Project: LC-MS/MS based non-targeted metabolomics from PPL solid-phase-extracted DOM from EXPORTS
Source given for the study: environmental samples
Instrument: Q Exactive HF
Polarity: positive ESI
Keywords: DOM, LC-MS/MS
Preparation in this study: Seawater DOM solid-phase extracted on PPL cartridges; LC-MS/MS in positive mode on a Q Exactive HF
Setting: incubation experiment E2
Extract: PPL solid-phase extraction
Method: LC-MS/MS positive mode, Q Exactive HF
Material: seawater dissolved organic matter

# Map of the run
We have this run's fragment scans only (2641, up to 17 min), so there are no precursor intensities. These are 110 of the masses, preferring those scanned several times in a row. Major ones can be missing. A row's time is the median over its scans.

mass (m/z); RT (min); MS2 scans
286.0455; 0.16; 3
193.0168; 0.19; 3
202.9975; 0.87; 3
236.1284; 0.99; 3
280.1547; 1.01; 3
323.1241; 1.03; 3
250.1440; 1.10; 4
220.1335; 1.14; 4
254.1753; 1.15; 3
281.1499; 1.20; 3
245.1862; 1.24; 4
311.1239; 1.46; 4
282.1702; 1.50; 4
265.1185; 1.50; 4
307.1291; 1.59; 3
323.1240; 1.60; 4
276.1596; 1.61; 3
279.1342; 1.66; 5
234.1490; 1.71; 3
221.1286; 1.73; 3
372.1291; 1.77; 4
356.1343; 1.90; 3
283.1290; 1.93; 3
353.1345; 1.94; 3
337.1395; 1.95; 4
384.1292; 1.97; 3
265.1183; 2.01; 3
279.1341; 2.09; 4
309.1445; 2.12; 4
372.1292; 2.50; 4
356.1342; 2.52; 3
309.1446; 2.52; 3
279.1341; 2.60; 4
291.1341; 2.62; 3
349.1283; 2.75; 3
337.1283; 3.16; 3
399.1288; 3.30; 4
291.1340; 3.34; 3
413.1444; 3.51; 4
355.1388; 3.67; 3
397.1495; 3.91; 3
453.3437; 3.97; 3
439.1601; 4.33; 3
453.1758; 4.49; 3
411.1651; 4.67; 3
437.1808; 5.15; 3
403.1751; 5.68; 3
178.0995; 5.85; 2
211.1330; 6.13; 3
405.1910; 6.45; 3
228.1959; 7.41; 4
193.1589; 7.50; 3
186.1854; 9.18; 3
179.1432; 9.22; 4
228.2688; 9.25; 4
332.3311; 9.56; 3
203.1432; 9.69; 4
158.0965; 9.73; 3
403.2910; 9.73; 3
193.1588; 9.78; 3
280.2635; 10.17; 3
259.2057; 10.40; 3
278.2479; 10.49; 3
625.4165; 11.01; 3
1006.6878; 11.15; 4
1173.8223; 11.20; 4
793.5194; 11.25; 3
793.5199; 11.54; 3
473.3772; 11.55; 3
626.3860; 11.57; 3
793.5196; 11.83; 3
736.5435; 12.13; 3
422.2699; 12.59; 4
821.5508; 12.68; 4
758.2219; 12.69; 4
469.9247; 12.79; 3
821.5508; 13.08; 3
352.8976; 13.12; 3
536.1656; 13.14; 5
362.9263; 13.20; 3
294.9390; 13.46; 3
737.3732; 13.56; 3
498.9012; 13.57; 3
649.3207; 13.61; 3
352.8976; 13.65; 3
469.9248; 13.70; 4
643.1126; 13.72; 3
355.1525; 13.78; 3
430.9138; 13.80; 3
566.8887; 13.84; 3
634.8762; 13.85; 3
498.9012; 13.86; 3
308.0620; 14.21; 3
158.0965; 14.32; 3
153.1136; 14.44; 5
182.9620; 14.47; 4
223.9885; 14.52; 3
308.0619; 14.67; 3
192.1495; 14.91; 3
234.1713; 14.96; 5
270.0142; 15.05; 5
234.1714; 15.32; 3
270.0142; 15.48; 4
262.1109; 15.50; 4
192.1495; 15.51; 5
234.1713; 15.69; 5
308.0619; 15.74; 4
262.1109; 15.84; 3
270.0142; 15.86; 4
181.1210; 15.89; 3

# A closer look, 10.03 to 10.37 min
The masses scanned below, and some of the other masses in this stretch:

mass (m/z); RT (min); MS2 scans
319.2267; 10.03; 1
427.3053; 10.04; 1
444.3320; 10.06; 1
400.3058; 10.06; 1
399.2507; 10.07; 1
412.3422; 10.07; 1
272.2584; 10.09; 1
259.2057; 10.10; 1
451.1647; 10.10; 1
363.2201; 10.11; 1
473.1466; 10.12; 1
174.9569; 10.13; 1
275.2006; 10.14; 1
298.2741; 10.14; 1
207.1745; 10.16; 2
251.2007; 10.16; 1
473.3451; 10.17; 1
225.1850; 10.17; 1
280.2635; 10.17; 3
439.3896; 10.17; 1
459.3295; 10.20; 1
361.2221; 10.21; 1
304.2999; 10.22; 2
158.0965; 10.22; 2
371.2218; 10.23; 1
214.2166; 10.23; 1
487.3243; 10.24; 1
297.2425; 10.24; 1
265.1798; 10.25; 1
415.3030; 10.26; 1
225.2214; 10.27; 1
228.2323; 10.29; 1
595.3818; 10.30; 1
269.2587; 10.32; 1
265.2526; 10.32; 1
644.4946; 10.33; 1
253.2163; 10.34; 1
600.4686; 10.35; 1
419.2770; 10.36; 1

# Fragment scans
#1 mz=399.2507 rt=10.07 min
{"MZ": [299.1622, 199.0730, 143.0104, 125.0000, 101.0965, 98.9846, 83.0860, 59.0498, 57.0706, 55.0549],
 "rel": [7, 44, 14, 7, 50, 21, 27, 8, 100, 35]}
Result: Assigned ions: 199.0730 C6H16O5P+, 101.0965 C6H13O+, 57.0706 C4H9+, 55.0549 C4H7+. [M+H]+ of Tri(butoxyethyl)phosphate (C18H39O7P); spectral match. CCCCOCCOP(=O)(OCCOCCCC)OCCOCCCC. Compound class: Organic acids and derivatives / Organic phosphoric acids and derivatives.

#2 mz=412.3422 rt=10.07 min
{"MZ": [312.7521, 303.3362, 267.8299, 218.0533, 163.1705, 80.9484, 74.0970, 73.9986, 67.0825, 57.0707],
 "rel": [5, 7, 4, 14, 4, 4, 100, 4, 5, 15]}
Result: Ion formula C24H46NO4+; adduct and structure open. This scan alone may not settle the call.

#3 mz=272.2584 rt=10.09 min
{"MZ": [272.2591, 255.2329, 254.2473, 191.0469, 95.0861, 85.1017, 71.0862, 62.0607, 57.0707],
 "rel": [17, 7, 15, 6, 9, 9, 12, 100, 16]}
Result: Peaks explained: 255.2329 C16H31O2+, 95.0861 C7H11+, 85.1017 C6H13+, 71.0862 C5H11+, 62.0607 C2H8NO+, 57.0707 C4H9+. NAE 14:0, C16H33NO2, [M+H]+; N-acylethanolamine by its class-specific fragments.

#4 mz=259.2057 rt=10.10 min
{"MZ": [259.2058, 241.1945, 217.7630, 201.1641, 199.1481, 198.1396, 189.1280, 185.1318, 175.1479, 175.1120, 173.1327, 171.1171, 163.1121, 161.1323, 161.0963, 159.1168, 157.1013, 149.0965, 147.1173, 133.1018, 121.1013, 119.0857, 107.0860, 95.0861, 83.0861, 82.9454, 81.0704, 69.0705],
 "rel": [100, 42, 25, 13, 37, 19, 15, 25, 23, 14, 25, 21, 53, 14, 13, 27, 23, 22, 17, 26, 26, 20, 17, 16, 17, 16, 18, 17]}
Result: Fragments: 199.1481 C15H19+, 163.1121 C11H15O+, 159.1168 C12H15+. Ion formula C18H27O+; adduct and structure open.

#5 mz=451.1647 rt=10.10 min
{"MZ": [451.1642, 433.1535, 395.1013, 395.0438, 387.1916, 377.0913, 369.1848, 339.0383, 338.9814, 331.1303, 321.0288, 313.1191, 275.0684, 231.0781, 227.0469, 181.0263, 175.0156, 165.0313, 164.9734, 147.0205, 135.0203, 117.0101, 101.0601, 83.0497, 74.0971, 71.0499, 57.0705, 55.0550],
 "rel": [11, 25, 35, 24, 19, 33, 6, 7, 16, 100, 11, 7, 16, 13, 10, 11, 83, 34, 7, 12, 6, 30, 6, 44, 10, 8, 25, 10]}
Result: Fragment formulas: 175.0156 C6H8O4P+, 83.0497 C5H7O+. Ion formula probably C19H33O8P2+.

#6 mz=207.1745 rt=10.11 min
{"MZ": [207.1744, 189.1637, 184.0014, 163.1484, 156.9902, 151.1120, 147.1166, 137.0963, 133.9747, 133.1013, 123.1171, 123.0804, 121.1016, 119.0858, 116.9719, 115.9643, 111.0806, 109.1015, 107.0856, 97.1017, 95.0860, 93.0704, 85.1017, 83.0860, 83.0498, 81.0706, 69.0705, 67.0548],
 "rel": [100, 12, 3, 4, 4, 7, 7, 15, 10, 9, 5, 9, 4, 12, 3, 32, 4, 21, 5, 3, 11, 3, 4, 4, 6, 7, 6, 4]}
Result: Neutral losses: H2O to 189.1637, C4H8 to 151.1120. Likely formula C14H22O ([M+H]+, ion C14H23O+).

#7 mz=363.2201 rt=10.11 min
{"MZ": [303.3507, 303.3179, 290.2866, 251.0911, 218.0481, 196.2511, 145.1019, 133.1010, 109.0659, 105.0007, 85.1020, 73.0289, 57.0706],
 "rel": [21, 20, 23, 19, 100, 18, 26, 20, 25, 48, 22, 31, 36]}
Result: Small ions: 145.1019 C11H13+, 73.0289 C3H5O2+.

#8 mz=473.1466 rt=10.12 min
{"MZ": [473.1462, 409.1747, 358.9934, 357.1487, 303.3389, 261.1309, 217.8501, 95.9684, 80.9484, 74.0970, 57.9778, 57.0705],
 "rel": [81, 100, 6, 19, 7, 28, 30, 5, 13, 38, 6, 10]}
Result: Small ions: 74.0970 C4H12N+, 57.0705 C4H9+.

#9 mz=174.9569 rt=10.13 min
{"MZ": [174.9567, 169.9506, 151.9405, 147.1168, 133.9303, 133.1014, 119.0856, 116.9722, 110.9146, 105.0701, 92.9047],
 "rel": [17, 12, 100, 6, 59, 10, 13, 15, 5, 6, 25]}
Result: Likely inorganic or metal-containing ion.

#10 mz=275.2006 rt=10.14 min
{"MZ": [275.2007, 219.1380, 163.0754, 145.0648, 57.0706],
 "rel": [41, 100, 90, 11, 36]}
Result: Peaks explained: 219.1380 C14H19O2+, 163.0754 C10H11O2+. Likely formula C18H26O2 ([M+H]+, ion C18H27O2+). Likely class: Benzene and substituted derivatives.
Chance of each structure for C18H26O2 [M+H]+: 4-(3,5-ditert-butyl-4-hydroxyphenyl)but-3-en-2-one, CC(=O)C=Cc1cc(C(C)(C)C)c(O)c(C(C)(C)C)c1: 20%; 3-(3,5-ditert-butyl-4-hydroxyphenyl)-2-methylprop-2-enal, CC(C=O)=Cc1cc(C(C)(C)C)c(O)c(C(C)(C)C)c1: 15%; something else: 65%

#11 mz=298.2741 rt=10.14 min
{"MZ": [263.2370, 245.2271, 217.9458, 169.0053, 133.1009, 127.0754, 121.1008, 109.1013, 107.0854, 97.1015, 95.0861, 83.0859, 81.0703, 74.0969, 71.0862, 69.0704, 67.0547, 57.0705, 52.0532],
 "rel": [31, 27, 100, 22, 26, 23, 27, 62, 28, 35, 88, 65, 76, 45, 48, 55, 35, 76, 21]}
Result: Neutral losses: H2O + NH3 to 263.2370. Fragment formulas: 109.1013 C8H13+, 95.0861 C7H11+, 83.0859 C6H11+, 81.0703 C6H9+, 69.0704 C5H9+, 57.0705 C4H9+. Ion formula C18H36NO2+; adduct and structure open.

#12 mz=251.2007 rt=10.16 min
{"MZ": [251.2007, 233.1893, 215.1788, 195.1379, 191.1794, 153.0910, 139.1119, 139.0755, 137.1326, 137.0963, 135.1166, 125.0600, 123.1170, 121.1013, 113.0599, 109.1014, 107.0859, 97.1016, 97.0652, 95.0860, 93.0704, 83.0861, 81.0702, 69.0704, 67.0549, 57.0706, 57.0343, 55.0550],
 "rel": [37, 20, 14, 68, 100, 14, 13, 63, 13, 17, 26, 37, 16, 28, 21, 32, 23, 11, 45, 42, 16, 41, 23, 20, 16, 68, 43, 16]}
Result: Neutral losses: C4H8 to 195.1379, C2H4O2 to 191.1794. Fragment formulas: 195.1379 C12H19O2+, 191.1794 C14H23+. [M+H]+ of C16H26O2, probably Sclareolide, CC1(C)CCCC2(C)C1CCC1(C)OC(=O)CC12.
Chance of each structure for C16H26O2 [M+H]+: Sclareolide, CC1(C)CCCC2(C)C1CCC1(C)OC(=O)CC12: 77%; something else: 23%

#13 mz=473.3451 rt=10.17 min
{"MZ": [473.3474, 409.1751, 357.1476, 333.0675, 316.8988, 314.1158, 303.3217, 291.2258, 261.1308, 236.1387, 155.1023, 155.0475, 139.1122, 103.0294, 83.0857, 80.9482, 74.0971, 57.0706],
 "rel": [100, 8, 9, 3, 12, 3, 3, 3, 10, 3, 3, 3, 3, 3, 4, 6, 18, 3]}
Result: Assigned product ions: 261.1308 C10H22NaO6+, 139.1122 C9H15O+, 83.0857 C6H11+, 57.0706 C4H9+. Ion formula probably C24H50NaO7+.

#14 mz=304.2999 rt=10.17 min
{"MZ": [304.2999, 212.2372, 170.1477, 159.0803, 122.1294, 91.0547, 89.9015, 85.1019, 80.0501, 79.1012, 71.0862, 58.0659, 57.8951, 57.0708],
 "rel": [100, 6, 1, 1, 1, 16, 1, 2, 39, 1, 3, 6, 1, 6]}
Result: Assigned product ions: 91.0547 C7H7+, 80.0501 C5H6N+. [M]+ of C21H38N; a weak lead is Benzododecinium, CCCCCCCCCCCC[N+](C)(C)Cc1ccccc1 or something close to it.

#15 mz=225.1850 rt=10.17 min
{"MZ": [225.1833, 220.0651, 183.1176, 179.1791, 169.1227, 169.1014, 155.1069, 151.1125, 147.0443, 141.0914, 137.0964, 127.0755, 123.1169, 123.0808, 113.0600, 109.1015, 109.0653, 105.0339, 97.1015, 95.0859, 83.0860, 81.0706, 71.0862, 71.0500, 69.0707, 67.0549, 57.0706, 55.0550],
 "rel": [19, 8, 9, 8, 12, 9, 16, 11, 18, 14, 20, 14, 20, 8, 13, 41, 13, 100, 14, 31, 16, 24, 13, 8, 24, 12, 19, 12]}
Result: Neutral losses: C4H8 to 169.1227. Assigned ions: 109.1015 C8H13+, 95.0859 C7H11+, 81.0706 C6H9+, 69.0707 C5H9+. Ion formula C14H25O2+; adduct and structure open.

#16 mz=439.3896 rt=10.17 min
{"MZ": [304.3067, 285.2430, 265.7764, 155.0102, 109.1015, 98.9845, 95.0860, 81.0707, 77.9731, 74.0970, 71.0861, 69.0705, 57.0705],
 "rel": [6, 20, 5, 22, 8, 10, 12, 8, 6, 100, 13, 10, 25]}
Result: Fragments: 74.0970 C4H12N+, 57.0705 C4H9+. Ion formula probably C26H51N2O3+.

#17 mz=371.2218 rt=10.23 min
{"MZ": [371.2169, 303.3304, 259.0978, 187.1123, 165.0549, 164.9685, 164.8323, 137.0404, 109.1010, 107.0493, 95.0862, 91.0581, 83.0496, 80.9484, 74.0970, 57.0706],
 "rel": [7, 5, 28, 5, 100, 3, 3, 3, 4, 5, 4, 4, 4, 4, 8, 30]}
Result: Assigned product ions: 165.0549 C9H9O3+, 57.0706 C4H9+. Likely formula C23H30O4 ([M+H]+, ion C23H31O4+).
Chance of each structure for C23H30O4 [M+H]+: COc1ccc(C(=O)c2cc(C(C)(C)C)c(O)c(C(C)(C)C)c2)cc1OC: 5%; COc1ccc(C(=O)Oc2ccc(C(C)(C)C)cc2C(C)(C)C)cc1OC (in silico): 4%; COc1ccc(OC)c(C(=O)c2cc(C(C)(C)C)c(O)c(C(C)(C)C)c2)c1 (in silico): 4%; COc1ccc(C(=O)Oc2ccc(C(C)(C)CC(C)(C)C)cc2)cc1OC (in silico): 3%; something else: 84%

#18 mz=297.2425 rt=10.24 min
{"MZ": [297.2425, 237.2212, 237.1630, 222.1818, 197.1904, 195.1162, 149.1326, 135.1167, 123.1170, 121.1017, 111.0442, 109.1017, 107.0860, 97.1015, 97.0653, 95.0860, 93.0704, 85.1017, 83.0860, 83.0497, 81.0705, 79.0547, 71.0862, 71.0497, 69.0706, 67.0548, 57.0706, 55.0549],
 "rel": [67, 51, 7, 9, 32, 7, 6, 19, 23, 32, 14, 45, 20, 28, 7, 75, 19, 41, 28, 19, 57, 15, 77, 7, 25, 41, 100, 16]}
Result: Assigned ions: 71.0862 C5H11+, 57.0706 C4H9+. Ion formula C18H33O3+; adduct and structure open.

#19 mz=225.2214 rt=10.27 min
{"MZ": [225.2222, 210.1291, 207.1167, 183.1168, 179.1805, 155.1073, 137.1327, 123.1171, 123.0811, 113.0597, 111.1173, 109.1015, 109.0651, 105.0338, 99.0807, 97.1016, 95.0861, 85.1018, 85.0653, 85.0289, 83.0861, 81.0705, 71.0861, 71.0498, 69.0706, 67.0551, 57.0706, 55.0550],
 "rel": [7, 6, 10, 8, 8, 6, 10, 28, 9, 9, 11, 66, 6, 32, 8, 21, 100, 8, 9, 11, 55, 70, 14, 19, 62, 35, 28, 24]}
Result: Peaks explained: 109.1015 C8H13+, 95.0861 C7H11+, 81.0705 C6H9+, 69.0706 C5H9+. Ion formula C15H29O+; adduct and structure open.
Chance of each structure: Cyclopentadecanone, O=C1CCCCCCCCCCCCCC1 as [M+H]+: 11%; 15-hydroxypentadecan-2-one, CC(=O)CCCCCCCCCCCCCO as [M+H-H2O]+: 8%; 13-hydroxypentadecan-2-one, CCC(O)CCCCCCCCCCC(C)=O as [M+H-H2O]+: 5%; something else: 76%

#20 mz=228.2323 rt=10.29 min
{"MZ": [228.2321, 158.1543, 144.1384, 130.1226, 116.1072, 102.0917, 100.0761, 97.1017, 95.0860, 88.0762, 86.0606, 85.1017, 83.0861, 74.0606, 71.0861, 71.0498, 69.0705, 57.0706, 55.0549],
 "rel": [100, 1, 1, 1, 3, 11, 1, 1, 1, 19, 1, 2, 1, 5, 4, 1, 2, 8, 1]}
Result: Assigned ions: 102.0917 C5H12NO+, 88.0762 C4H10NO+, 57.0706 C4H9+. Tetradecanamide, CCCCCCCCCCCCCC(N)=O or a close isomer (C14H29NO, [M+H]+). Likely class: Fatty Acyls.

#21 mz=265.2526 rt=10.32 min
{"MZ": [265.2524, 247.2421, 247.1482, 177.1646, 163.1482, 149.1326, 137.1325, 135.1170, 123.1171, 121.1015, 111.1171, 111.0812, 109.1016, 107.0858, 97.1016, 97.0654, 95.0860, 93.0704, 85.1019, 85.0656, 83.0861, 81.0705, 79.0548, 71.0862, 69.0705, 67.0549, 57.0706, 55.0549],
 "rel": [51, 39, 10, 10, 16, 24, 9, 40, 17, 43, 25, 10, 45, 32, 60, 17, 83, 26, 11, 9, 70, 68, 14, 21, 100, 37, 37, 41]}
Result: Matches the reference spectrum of FA 18:1: C18H34O2, ion [M+H-H2O]+.

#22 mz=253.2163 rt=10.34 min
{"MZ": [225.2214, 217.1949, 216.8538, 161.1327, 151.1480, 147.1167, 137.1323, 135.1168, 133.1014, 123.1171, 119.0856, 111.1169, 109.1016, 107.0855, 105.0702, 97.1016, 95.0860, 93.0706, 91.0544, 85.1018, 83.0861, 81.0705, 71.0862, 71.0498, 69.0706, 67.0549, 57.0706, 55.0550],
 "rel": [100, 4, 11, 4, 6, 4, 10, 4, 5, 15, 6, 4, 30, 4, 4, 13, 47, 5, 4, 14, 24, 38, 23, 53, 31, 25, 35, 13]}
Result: Fragment formulas: 225.2214 C15H29O+, 95.0860 C7H11+, 81.0705 C6H9+, 71.0498 C4H7O+, 69.0706 C5H9+, 57.0706 C4H9+. Ion formula C16H29O2+; adduct and structure open. Likely class: Fatty Acyls.

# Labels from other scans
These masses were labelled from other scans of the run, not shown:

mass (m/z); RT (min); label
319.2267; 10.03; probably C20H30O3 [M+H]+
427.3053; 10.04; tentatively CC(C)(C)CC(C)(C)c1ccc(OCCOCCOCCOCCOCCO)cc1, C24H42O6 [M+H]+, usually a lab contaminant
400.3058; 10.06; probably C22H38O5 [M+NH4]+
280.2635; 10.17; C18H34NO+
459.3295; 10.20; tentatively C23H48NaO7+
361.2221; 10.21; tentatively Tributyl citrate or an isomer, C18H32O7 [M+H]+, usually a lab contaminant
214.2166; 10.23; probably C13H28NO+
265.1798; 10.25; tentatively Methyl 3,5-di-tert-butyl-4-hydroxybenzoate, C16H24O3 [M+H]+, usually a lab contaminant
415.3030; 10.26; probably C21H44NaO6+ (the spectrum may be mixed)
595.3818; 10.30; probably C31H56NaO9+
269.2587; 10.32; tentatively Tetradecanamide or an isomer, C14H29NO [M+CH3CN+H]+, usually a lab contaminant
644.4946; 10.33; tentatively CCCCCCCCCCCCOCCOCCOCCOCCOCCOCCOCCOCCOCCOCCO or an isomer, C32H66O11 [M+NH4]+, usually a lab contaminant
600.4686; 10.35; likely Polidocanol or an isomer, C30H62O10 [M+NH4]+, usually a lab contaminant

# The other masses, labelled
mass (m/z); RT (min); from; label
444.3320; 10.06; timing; probably [M+NH4]+ of the molecule that gives 427.3053 (tentatively CC(C)(C)CC(C)(C)c1ccc(OCCOCCOCCOCCOCCO)cc1), usually a lab contaminant
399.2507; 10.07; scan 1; putatively Tri(butoxyethyl)phosphate, C18H39O7P [M+H]+, usually a lab contaminant
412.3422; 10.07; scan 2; probably C24H46NO4+
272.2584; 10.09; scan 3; NAE 14:0, C16H33NO2 [M+H]+
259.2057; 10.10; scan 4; C18H27O+
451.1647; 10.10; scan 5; tentatively C19H33O8P2+
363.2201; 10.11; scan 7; no label
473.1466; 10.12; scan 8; no label
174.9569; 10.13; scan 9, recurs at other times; probably an inorganic or metal-containing ion (perhaps background, or a peak's tail)
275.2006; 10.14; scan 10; probably C18H26O2 [M+H]+
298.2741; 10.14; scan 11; C18H36NO2+
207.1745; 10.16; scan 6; probably C14H22O [M+H]+
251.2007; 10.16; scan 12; likely Sclareolide, C16H26O2 [M+H]+
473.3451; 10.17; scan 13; tentatively C24H50NaO7+
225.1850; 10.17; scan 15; C14H25O2+
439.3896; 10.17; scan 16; tentatively C26H51N2O3+
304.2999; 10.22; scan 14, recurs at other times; tentatively Benzododecinium or an isomer, C21H38N [M]+, usually a lab contaminant (perhaps background, or a peak's tail)
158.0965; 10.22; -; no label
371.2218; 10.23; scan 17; probably C23H30O4 [M+H]+
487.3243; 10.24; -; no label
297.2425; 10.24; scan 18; C18H33O3+
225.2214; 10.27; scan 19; C15H29O+
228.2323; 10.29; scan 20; Tetradecanamide or an isomer, C14H29NO [M+H]+, usually a lab contaminant
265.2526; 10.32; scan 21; putatively FA 18:1, C18H34O2 [M+H-H2O]+
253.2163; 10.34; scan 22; C16H29O2+
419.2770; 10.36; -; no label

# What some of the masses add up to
- At 10.04 min, 2 masses probably come from one molecule, tentatively CC(C)(C)CC(C)(C)c1ccc(OCCOCCOCCOCCOCCO)cc1 (C24H42O6), usually a lab contaminant: 427.3053 [M+H]+ and 444.3320 [M+NH4]+.